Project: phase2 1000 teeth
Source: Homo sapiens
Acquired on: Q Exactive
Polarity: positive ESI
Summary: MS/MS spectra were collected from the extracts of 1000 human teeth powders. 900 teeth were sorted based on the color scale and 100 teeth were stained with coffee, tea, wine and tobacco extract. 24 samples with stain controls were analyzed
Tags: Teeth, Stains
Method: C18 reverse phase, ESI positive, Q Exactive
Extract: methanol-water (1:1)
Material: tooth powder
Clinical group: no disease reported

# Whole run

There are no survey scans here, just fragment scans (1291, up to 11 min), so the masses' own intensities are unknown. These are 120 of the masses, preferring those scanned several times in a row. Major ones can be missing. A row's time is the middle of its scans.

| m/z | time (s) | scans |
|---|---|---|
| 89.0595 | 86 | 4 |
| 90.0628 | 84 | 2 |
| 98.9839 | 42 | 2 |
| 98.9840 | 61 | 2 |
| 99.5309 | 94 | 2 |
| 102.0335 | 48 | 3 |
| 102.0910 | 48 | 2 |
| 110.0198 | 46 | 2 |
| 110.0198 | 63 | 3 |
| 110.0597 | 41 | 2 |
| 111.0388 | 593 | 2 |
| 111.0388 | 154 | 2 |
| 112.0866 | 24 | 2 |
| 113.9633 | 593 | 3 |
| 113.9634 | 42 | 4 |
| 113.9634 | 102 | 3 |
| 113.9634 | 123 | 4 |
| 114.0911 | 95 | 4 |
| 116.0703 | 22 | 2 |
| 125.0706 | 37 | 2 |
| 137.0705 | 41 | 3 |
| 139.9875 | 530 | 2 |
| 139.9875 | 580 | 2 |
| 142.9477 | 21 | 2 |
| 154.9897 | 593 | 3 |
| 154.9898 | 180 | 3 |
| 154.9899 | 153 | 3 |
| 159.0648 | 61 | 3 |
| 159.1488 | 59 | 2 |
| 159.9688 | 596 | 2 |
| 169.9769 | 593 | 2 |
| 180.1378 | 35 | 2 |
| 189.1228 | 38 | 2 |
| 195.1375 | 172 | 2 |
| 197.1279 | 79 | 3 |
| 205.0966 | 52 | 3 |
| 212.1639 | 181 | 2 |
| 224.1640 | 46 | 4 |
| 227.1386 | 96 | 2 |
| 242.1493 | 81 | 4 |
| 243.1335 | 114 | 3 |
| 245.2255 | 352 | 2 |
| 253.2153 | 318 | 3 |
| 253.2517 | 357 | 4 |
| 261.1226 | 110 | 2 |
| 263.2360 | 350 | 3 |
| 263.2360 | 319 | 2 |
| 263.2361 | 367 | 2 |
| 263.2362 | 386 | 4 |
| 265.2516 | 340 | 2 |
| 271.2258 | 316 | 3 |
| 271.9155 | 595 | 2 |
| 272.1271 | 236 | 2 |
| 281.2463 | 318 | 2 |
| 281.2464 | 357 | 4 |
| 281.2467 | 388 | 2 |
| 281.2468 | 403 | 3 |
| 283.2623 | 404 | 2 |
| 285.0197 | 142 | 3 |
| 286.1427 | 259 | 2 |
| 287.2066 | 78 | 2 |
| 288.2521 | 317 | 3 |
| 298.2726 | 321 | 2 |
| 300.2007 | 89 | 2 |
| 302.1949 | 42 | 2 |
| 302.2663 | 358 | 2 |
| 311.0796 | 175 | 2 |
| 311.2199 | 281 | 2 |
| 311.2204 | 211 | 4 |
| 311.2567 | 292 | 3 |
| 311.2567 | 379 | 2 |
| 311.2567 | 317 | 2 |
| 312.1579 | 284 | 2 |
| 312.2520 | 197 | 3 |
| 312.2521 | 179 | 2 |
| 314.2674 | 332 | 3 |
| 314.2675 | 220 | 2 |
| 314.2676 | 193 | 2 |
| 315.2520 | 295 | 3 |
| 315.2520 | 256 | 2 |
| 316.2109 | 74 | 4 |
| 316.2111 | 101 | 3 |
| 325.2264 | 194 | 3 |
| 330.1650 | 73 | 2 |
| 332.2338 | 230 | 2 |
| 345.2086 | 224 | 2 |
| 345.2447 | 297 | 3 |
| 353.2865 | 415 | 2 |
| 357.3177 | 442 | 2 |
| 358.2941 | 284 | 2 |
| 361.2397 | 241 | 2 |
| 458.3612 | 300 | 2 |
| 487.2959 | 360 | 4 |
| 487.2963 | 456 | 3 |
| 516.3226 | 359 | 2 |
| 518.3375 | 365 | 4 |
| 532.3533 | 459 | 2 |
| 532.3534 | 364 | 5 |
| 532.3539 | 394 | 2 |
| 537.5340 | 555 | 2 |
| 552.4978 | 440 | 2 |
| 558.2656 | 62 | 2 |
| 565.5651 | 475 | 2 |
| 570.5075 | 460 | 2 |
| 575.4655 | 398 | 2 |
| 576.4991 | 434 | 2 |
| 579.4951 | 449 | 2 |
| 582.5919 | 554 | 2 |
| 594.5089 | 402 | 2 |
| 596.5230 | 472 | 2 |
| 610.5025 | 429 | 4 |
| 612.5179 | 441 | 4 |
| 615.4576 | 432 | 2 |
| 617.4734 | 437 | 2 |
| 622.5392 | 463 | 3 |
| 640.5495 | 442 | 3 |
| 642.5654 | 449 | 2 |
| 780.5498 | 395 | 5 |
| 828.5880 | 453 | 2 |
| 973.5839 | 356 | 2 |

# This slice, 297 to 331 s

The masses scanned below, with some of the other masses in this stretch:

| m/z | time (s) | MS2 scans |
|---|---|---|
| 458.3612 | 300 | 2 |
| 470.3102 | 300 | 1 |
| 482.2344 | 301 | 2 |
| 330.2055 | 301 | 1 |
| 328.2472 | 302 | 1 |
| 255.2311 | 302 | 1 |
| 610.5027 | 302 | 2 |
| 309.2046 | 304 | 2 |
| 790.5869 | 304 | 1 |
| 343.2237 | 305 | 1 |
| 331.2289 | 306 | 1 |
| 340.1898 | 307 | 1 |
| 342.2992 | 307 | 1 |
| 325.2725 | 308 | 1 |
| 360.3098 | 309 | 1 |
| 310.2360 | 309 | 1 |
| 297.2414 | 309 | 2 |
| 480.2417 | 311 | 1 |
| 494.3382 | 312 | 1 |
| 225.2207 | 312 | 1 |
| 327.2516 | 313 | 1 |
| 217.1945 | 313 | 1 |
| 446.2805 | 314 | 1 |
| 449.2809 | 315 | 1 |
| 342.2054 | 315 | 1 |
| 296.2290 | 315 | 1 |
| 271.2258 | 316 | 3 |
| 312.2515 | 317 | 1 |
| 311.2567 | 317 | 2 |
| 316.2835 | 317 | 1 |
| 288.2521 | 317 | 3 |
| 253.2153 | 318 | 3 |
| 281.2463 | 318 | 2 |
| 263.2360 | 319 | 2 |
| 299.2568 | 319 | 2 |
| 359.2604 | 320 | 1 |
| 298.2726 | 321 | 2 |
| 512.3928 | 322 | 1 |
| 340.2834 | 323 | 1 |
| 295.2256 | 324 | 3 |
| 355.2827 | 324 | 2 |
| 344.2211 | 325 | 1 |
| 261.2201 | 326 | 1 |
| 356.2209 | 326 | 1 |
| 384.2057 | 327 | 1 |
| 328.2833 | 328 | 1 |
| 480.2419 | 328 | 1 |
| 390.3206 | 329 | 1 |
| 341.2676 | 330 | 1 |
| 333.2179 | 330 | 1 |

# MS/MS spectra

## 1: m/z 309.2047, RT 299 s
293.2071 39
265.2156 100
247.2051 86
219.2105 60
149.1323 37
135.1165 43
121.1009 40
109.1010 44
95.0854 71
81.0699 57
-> Likely formula C18H28O4 ([M+H]+, ion C18H29O4+). This scan alone may not settle the call.
Fragment ions: m/z 265.2156 C17H29O2+ | m/z 247.2051 C17H27O+ | m/z 219.2105 C16H27+ | m/z 149.1323 C11H17+ | m/z 135.1165 C10H15+ | m/z 109.1010 C8H13+ | m/z 95.0854 C7H11+ | m/z 81.0699 C6H9+

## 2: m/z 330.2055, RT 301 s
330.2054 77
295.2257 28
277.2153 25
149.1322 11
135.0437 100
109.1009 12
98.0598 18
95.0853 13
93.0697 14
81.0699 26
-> Best ion formula, uncertain: C20H28NO3+.
Fragment ions: m/z 330.2054 precursor | m/z 149.1322 C11H17+ | m/z 135.0437 C8H7O2+ | m/z 109.1009 C8H13+ | m/z 98.0598 C5H8NO+ | m/z 95.0853 C7H11+ | m/z 93.0697 C7H9+ | m/z 81.0699 C6H9+

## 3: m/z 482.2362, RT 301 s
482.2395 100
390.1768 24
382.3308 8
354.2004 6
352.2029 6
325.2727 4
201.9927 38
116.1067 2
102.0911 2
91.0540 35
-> Small ions: 102.0911 C5H12NO+, 91.0540 C7H7+.

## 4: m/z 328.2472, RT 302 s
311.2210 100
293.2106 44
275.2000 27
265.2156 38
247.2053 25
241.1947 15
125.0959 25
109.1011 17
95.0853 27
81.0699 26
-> Likely formula C18H30O4 ([M+NH4]+, ion C18H34NO4+).
Fragment ions: m/z 311.2210 C18H31O4+ | m/z 293.2106 C18H29O3+ | m/z 275.2000 C18H27O2+ | m/z 265.2156 C17H29O2+ | m/z 247.2053 C17H27O+ | m/z 125.0959 C8H13O+ | m/z 109.1011 C8H13+ | m/z 95.0853 C7H11+ | m/z 81.0699 C6H9+

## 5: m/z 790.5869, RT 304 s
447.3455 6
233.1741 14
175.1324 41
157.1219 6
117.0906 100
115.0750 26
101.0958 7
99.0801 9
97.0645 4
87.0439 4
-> Likely CC(O)COC(C)COC(C)COC(C)COC(C)COC(C)COC(C)COC(C)COC(C)COC(C)COC(C)COC(C)COC(C)CO (C39H80O14, [M+NH4]+). Likely class: Organooxygen compounds.
Fragment ions: m/z 233.1741 C12H25O4+ | m/z 175.1324 C9H19O3+ | m/z 157.1219 C9H17O2+ | m/z 117.0906 C6H13O2+ | m/z 115.0750 C6H11O2+ | m/z 101.0958 C6H13O+ | m/z 99.0801 C6H11O+ | m/z 97.0645 C6H9O+ | m/z 87.0439 C4H7O2+
Structure candidates for C39H80O14 [M+NH4]+, most likely first: 76% CC(O)COC(C)COC(C)COC(C)COC(C)COC(C)COC(C)COC(C)COC(C)COC(C)COC(C)COC(C)COC(C)CO | 24% not listed

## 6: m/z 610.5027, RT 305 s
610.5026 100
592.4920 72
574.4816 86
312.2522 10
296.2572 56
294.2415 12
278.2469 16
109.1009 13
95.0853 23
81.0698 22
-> The ion is C36H68NO6+.
Fragment ions: m/z 610.5026 precursor | m/z 592.4920 C36H66NO5+ | m/z 574.4816 C36H64NO4+ | m/z 312.2522 C18H34NO3+ | m/z 296.2572 C18H34NO2+ | m/z 294.2415 C18H32NO2+ | m/z 278.2469 C18H32NO+ | m/z 109.1009 C8H13+ | m/z 95.0853 C7H11+ | m/z 81.0698 C6H9+

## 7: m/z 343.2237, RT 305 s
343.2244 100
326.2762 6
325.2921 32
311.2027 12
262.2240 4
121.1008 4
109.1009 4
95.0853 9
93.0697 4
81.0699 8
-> Best ion formula, uncertain: C20H32NaO3+. This ion alone may not settle the call.

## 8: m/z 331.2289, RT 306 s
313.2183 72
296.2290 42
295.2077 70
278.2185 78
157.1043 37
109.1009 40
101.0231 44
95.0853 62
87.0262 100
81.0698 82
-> Neutral losses: H2O to 313.2183, 2 H2O to 295.2077. Small ions: 109.1009 C8H13+, 101.0231 C4H5O3+, 95.0853 C7H11+, 81.0698 C6H9+.

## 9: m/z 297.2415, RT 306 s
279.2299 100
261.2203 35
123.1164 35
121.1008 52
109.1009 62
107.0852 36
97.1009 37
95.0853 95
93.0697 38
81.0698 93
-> The ion is C18H33O3+.
Fragment ions: m/z 261.2203 C18H29O+ | m/z 109.1009 C8H13+ | m/z 107.0852 C8H11+ | m/z 97.1009 C7H13+ | m/z 95.0853 C7H11+ | m/z 93.0697 C7H9+ | m/z 81.0698 C6H9+

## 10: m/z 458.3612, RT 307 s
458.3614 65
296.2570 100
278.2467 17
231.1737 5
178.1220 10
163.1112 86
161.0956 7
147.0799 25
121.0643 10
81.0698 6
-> The ion is C29H48NO3+.
Fragment ions: m/z 458.3614 precursor | m/z 296.2570 C18H34NO2+ | m/z 278.2467 C18H32NO+ | m/z 231.1737 C16H23O+ | m/z 178.1220 C11H16NO+ | m/z 163.1112 C11H15O+ | m/z 161.0956 C11H13O+ | m/z 147.0799 C10H11O+ | m/z 121.0643 C8H9O+ | m/z 81.0698 C6H9+

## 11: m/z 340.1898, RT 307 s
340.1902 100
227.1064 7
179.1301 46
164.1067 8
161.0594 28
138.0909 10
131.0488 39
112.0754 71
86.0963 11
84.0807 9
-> The ion is C21H26NO3+. Likely class: Benzodioxoles.
Fragment ions: m/z 340.1902 precursor | m/z 227.1064 C15H15O2+ | m/z 179.1301 C11H17NO+• | m/z 164.1067 C10H14NO+ | m/z 161.0594 C10H9O2+ | m/z 138.0909 C8H12NO+ | m/z 131.0488 C9H7O+ | m/z 112.0754 C6H10NO+ | m/z 86.0963 C5H12N+ | m/z 84.0807 C5H10N+

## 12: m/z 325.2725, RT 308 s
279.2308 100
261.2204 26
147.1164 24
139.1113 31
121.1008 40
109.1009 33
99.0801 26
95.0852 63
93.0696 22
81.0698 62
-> The ion is C20H37O3+. Likely class: Fatty Acyls.
Fragment ions: m/z 279.2308 C18H31O2+ | m/z 261.2204 C18H29O+ | m/z 147.1164 C11H15+ | m/z 139.1113 C9H15O+ | m/z 109.1009 C8H13+ | m/z 99.0801 C6H11O+ | m/z 95.0852 C7H11+ | m/z 93.0696 C7H9+ | m/z 81.0698 C6H9+

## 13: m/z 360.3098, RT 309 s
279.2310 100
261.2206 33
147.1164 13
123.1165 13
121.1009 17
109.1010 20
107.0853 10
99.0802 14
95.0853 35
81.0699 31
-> Likely formula C20H38O4 ([M+NH4]+, ion C20H42NO4+).
Fragment ions: m/z 279.2310 C18H31O2+ | m/z 261.2206 C18H29O+ | m/z 147.1164 C11H15+ | m/z 109.1010 C8H13+ | m/z 107.0853 C8H11+ | m/z 99.0802 C6H11O+ | m/z 95.0853 C7H11+ | m/z 81.0699 C6H9+

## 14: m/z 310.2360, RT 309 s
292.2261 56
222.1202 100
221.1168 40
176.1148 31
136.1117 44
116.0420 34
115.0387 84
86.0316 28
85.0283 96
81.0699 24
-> Best ion formula, uncertain: C18H32NO3+. This spectrum alone may not be enough to confirm it.
Fragment ions: m/z 292.2261 C18H30NO2+ | m/z 136.1117 C9H14N+ | m/z 115.0387 C5H7O3+ | m/z 85.0283 C4H5O2+ | m/z 81.0699 C6H9+

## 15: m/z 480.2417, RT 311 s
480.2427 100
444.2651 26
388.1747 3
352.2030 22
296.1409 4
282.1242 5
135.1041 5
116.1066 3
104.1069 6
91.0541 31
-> Neutral losses: HCl to 444.2651. Small ions: 116.1066 C6H14NO+, 104.1069 C5H14NO+, 91.0541 C7H7+.

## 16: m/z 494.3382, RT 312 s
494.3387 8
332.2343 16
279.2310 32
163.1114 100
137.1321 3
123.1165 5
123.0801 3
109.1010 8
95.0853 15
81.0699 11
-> Formula candidates: C28H49NO4P+ 0.57. The first would be C28H48NO4P as [M+H]+. Under C28H49NO4P+: fragment formulas: 332.2343 C17H35NO3P+, 163.1114 C11H15O+, 109.1010 C8H13+, 95.0853 C7H11+, 81.0699 C6H9+.

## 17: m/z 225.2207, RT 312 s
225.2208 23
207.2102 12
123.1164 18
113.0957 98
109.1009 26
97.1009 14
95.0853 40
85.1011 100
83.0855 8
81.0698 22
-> The ion is C15H29O+.
Fragment ions: m/z 225.2208 precursor | m/z 207.2102 C15H27+ | m/z 113.0957 C7H13O+ | m/z 109.1009 C8H13+ | m/z 97.1009 C7H13+ | m/z 95.0853 C7H11+ | m/z 85.1011 C6H13+ | m/z 83.0855 C6H11+ | m/z 81.0698 C6H9+

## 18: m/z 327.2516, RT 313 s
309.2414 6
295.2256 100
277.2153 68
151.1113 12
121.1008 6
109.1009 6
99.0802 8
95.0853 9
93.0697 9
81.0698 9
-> Likely formula C19H34O4 ([M+H]+, ion C19H35O4+). Likely class: Fatty Acyls.
Fragment ions: m/z 309.2414 C19H33O3+ | m/z 295.2256 C18H31O3+ | m/z 277.2153 C18H29O2+ | m/z 151.1113 C10H15O+ | m/z 109.1009 C8H13+ | m/z 99.0802 C6H11O+ | m/z 95.0853 C7H11+ | m/z 93.0697 C7H9+ | m/z 81.0698 C6H9+
Structure candidates for C19H34O4 [M+H]+, most likely first: 22% methyl 9,12-dioxooctadecanoate, CCCCCCC(=O)CCC(=O)CCCCCCCC(=O)OC | 3% methyl 8,11-dioxooctadecanoate, CCCCCCCC(=O)CCC(=O)CCCCCCC(=O)OC | 75% not listed

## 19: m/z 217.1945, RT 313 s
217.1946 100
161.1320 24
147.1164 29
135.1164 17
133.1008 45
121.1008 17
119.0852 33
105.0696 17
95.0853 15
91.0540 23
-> The ion is C16H25+.
Fragment ions: m/z 217.1946 precursor | m/z 161.1320 C12H17+ | m/z 147.1164 C11H15+ | m/z 135.1164 C10H15+ | m/z 133.1008 C10H13+ | m/z 119.0852 C9H11+ | m/z 105.0696 C8H9+ | m/z 95.0853 C7H11+ | m/z 91.0540 C7H7+

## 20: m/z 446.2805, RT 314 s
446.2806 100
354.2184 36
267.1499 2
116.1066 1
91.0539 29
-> Tentatively Strepthonium A, CC(C)(C)CC(C)(C)c1ccc(OCCOCC[N+](C)(C)Cc2ccccc2)c(Cl)c1 (C27H41ClNO2, [M]+). Likely class: Benzene and substituted derivatives.
Fragment ions: m/z 446.2806 precursor | m/z 354.2184 C20H33ClNO2+ | m/z 267.1499 C16H24ClO+ | m/z 91.0539 C7H7+
Structure candidates for C27H41ClNO2 [M]+, most likely first: 65% Strepthonium A, CC(C)(C)CC(C)(C)c1ccc(OCCOCC[N+](C)(C)Cc2ccccc2)c(Cl)c1 | 35% not listed

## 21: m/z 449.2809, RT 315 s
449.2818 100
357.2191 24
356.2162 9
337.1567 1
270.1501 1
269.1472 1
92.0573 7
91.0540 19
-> Small ions: 91.0540 C7H7+. Formula candidates: C25H41N2O3S+ 0.10.

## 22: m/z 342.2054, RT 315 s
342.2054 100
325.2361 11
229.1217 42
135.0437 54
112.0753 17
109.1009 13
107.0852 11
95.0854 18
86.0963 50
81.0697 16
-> The ion is C21H28NO3+. Likely class: Benzodioxoles.
Fragment ions: m/z 342.2054 precursor | m/z 229.1217 C15H17O2+ | m/z 135.0437 C8H7O2+ | m/z 112.0753 C6H10NO+ | m/z 109.1009 C8H13+ | m/z 107.0852 C8H11+ | m/z 95.0854 C7H11+ | m/z 86.0963 C5H12N+ | m/z 81.0697 C6H9+

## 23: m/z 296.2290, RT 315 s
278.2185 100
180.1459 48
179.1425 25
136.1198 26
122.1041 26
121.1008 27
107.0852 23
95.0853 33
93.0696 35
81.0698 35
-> The ion is C18H31O3+. The selected precursor is its M+1 isotope peak.

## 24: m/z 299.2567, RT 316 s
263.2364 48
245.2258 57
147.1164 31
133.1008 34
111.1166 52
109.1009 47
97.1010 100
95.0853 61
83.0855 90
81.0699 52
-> Likely formula C18H34O3 ([M+H]+, ion C18H35O3+).
Fragment ions: m/z 263.2364 C18H31O+ | m/z 245.2258 C18H29+ | m/z 147.1164 C11H15+ | m/z 133.1008 C10H13+ | m/z 111.1166 C8H15+ | m/z 109.1009 C8H13+ | m/z 97.1010 C7H13+ | m/z 95.0853 C7H11+ | m/z 83.0855 C6H11+ | m/z 81.0699 C6H9+
Structure candidates for C18H34O3 [M+H]+, most likely first: 31% FA 18:1+1O, CCCCCCCCC1OC1CCCCCCCC(=O)O | 5% 10-Oxooctadecanoic acid, CCCCCCCCC(=O)CCCCCCCCC(=O)O | 4% 12-Oxooctadecanoic acid, CCCCCCC(=O)CCCCCCCCCCC(=O)O | 60% not listed

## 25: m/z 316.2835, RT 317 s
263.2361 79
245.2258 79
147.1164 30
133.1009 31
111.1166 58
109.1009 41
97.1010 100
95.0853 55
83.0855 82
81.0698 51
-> Tentatively FA 18:1+1O, CCCCCCCCC1OC1CCCCCCCC(=O)O (C18H34O3, [M+NH4]+).
Fragment ions: m/z 263.2361 C18H31O+ | m/z 245.2258 C18H29+ | m/z 147.1164 C11H15+ | m/z 133.1009 C10H13+ | m/z 111.1166 C8H15+ | m/z 109.1009 C8H13+ | m/z 97.1010 C7H13+ | m/z 95.0853 C7H11+ | m/z 83.0855 C6H11+ | m/z 81.0698 C6H9+
Structure candidates for C18H34O3 [M+NH4]+, most likely first: 50% FA 18:1+1O, CCCCCCCCC1OC1CCCCCCCC(=O)O | 50% not listed

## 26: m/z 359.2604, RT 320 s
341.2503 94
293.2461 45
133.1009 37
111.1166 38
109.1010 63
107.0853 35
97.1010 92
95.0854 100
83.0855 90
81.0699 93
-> Neutral losses: H2O to 341.2503. Formula candidates: C20H39O3S+ 0.78. Under C20H39O3S+: fragment formulas: 341.2503 C20H37O2S+, 293.2461 C19H33O2+, 133.1009 C10H13+, 111.1166 C8H15+, 109.1010 C8H13+, 107.0853 C8H11+, 97.1010 C7H13+, 95.0854 C7H11+, 83.0855 C6H11+, 81.0699 C6H9+.

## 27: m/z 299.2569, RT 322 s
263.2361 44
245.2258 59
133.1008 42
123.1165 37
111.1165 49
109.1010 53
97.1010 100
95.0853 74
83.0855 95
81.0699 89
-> Likely formula C18H34O3 ([M+H]+, ion C18H35O3+).
Fragment ions: m/z 263.2361 C18H31O+ | m/z 245.2258 C18H29+ | m/z 133.1008 C10H13+ | m/z 111.1165 C8H15+ | m/z 109.1010 C8H13+ | m/z 97.1010 C7H13+ | m/z 95.0853 C7H11+ | m/z 83.0855 C6H11+ | m/z 81.0699 C6H9+
Structure candidates for C18H34O3 [M+H]+, most likely first: 31% FA 18:1+1O, CCCCCCCCC1OC1CCCCCCCC(=O)O | 5% 10-Oxooctadecanoic acid, CCCCCCCCC(=O)CCCCCCCCC(=O)O | 4% 12-Oxooctadecanoic acid, CCCCCCC(=O)CCCCCCCCCCC(=O)O | 60% not listed

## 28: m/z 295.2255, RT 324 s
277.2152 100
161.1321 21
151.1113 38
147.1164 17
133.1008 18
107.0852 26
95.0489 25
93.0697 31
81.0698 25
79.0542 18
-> A weak lead: FA 18:3;O, C18H30O3, [M+H]+.
Fragment ions: m/z 277.2152 C18H29O2+ | m/z 161.1321 C12H17+ | m/z 151.1113 C10H15O+ | m/z 147.1164 C11H15+ | m/z 133.1008 C10H13+ | m/z 107.0852 C8H11+ | m/z 95.0489 C6H7O+ | m/z 93.0697 C7H9+ | m/z 81.0698 C6H9+ | m/z 79.0542 C6H7+

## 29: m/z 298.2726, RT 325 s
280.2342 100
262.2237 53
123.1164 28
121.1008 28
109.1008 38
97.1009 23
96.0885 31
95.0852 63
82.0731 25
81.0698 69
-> The ion is C18H36NO2+.
Fragment ions: m/z 109.1008 C8H13+ | m/z 97.1009 C7H13+ | m/z 95.0852 C7H11+ | m/z 81.0698 C6H9+

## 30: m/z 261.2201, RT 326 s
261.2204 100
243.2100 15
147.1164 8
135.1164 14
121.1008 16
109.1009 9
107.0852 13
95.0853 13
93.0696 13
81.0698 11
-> The ion is C18H29O+.
Fragment ions: m/z 261.2204 precursor | m/z 243.2100 C18H27+ | m/z 147.1164 C11H15+ | m/z 135.1164 C10H15+ | m/z 109.1009 C8H13+ | m/z 107.0852 C8H11+ | m/z 95.0853 C7H11+ | m/z 93.0696 C7H9+ | m/z 81.0698 C6H9+

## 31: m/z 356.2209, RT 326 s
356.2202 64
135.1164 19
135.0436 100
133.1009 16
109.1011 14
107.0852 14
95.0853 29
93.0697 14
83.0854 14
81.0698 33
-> The ion is C22H30NO3+.
Fragment ions: m/z 356.2202 precursor | m/z 135.1164 C10H15+ | m/z 135.0436 C8H7O2+ | m/z 133.1009 C10H13+ | m/z 109.1011 C8H13+ | m/z 107.0852 C8H11+ | m/z 95.0853 C7H11+ | m/z 93.0697 C7H9+ | m/z 83.0854 C6H11+ | m/z 81.0698 C6H9+

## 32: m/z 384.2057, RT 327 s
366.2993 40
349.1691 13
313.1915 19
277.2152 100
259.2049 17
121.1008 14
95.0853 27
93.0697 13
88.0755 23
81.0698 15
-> Neutral losses: H2O + NH3 to 349.1691. Small ions: 95.0853 C7H11+, 93.0697 C7H9+, 88.0755 C4H10NO+, 81.0698 C6H9+.

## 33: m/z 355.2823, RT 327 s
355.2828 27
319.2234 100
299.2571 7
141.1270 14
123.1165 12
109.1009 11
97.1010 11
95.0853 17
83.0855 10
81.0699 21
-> The ion is C21H39O4+.

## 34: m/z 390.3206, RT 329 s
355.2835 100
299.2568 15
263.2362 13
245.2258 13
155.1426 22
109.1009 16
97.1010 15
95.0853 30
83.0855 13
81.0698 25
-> Probably MG 18:1;O, C21H40O5, as [M+NH4]+.
Fragment ions: m/z 355.2835 C21H39O4+ | m/z 299.2568 C18H35O3+ | m/z 263.2362 C18H31O+ | m/z 245.2258 C18H29+ | m/z 155.1426 C10H19O+ | m/z 109.1009 C8H13+ | m/z 97.1010 C7H13+ | m/z 95.0853 C7H11+ | m/z 83.0855 C6H11+ | m/z 81.0698 C6H9+

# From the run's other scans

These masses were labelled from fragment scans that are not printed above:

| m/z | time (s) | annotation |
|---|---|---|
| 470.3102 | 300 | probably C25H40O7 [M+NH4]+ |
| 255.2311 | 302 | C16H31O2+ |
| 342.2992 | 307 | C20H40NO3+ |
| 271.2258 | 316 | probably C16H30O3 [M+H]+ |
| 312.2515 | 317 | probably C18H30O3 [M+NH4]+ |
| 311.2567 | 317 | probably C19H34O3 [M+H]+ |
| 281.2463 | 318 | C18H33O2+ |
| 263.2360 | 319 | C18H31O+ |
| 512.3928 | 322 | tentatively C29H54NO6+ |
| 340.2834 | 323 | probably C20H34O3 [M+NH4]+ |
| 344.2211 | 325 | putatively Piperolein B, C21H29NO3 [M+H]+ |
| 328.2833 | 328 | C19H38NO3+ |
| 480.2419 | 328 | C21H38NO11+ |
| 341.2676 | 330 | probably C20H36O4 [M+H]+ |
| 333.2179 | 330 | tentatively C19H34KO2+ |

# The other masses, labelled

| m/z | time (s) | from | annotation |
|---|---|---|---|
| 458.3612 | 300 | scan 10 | C29H48NO3+ |
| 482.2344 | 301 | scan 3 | no label |
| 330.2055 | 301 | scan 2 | tentatively C20H28NO3+ |
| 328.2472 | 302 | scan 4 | probably C18H30O4 [M+NH4]+ |
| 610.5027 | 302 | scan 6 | C36H68NO6+ |
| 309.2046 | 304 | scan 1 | probably C18H28O4 [M+H]+ |
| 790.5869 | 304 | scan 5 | likely CC(O)COC(C)COC(C)COC(C)COC(C)COC(C)COC(C)COC(C)COC(C)COC(C)COC(C)COC(C)COC(C)CO, C39H80O14 [M+NH4]+, usually a lab contaminant |
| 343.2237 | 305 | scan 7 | tentatively C20H32NaO3+ |
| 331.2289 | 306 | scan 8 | no label |
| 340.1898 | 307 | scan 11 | C21H26NO3+ |
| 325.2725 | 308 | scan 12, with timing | probably [M+H-H2O]+ of the molecule that gives 360.3098 (C20H38O4) |
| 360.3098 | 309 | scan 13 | probably C20H38O4 [M+NH4]+ |
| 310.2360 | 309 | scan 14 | tentatively C18H32NO3+ |
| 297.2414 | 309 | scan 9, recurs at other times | C18H33O3+ (perhaps background, or a peak's tail) |
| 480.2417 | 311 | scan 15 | no label |
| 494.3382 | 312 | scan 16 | no label |
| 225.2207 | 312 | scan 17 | C15H29O+ |
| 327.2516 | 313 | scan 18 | probably C19H34O4 [M+H]+ |
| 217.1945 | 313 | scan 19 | C16H25+ |
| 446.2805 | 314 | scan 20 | tentatively Strepthonium A, C27H41ClNO2 [M]+ |
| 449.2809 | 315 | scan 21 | no label |
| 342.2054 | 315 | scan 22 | C21H28NO3+ |
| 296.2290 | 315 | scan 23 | perhaps an isotope peak of C18H31O3+ |
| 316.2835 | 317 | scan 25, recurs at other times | tentatively FA 18:1+1O, C18H34O3 [M+NH4]+ (perhaps background, or a peak's tail) |
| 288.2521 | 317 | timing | probably [M+NH4]+ of the molecule that gives 271.2258 (C16H30O3) |
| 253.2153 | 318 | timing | probably [M+H-H2O]+ of the molecule that gives 271.2258 (C16H30O3) |
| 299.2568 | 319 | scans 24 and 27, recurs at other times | probably C18H34O3 [M+H]+ (perhaps background, or a peak's tail) |
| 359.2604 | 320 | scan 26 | no label |
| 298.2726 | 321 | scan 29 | C18H36NO2+ |
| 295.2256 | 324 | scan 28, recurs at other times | tentatively FA 18:3;O, C18H30O3 [M+H]+ (perhaps background, or a peak's tail) |
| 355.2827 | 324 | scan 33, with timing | probably [M+H-H2O]+ of the molecule that gives 390.3206 (likely MG 18:1;O) |
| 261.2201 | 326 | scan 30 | C18H29O+ |
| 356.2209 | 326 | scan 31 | C22H30NO3+ |
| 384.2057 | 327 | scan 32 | no label |
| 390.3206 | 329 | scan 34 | likely MG 18:1;O, C21H40O5 [M+NH4]+ |

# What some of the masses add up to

- At 309 s, 2 masses probably come from one molecule, C20H38O4: 360.3098 [M+NH4]+ and 325.2725 [M+H-H2O]+.
- At 316 s, 3 masses probably come from one molecule, C16H30O3: 271.2258 [M+H]+, 288.2521 [M+NH4]+ and 253.2153 [M+H-H2O]+.
- At 329 s, 2 masses probably come from one molecule, likely MG 18:1;O (C21H40O5): 390.3206 [M+NH4]+ and 355.2827 [M+H-H2O]+.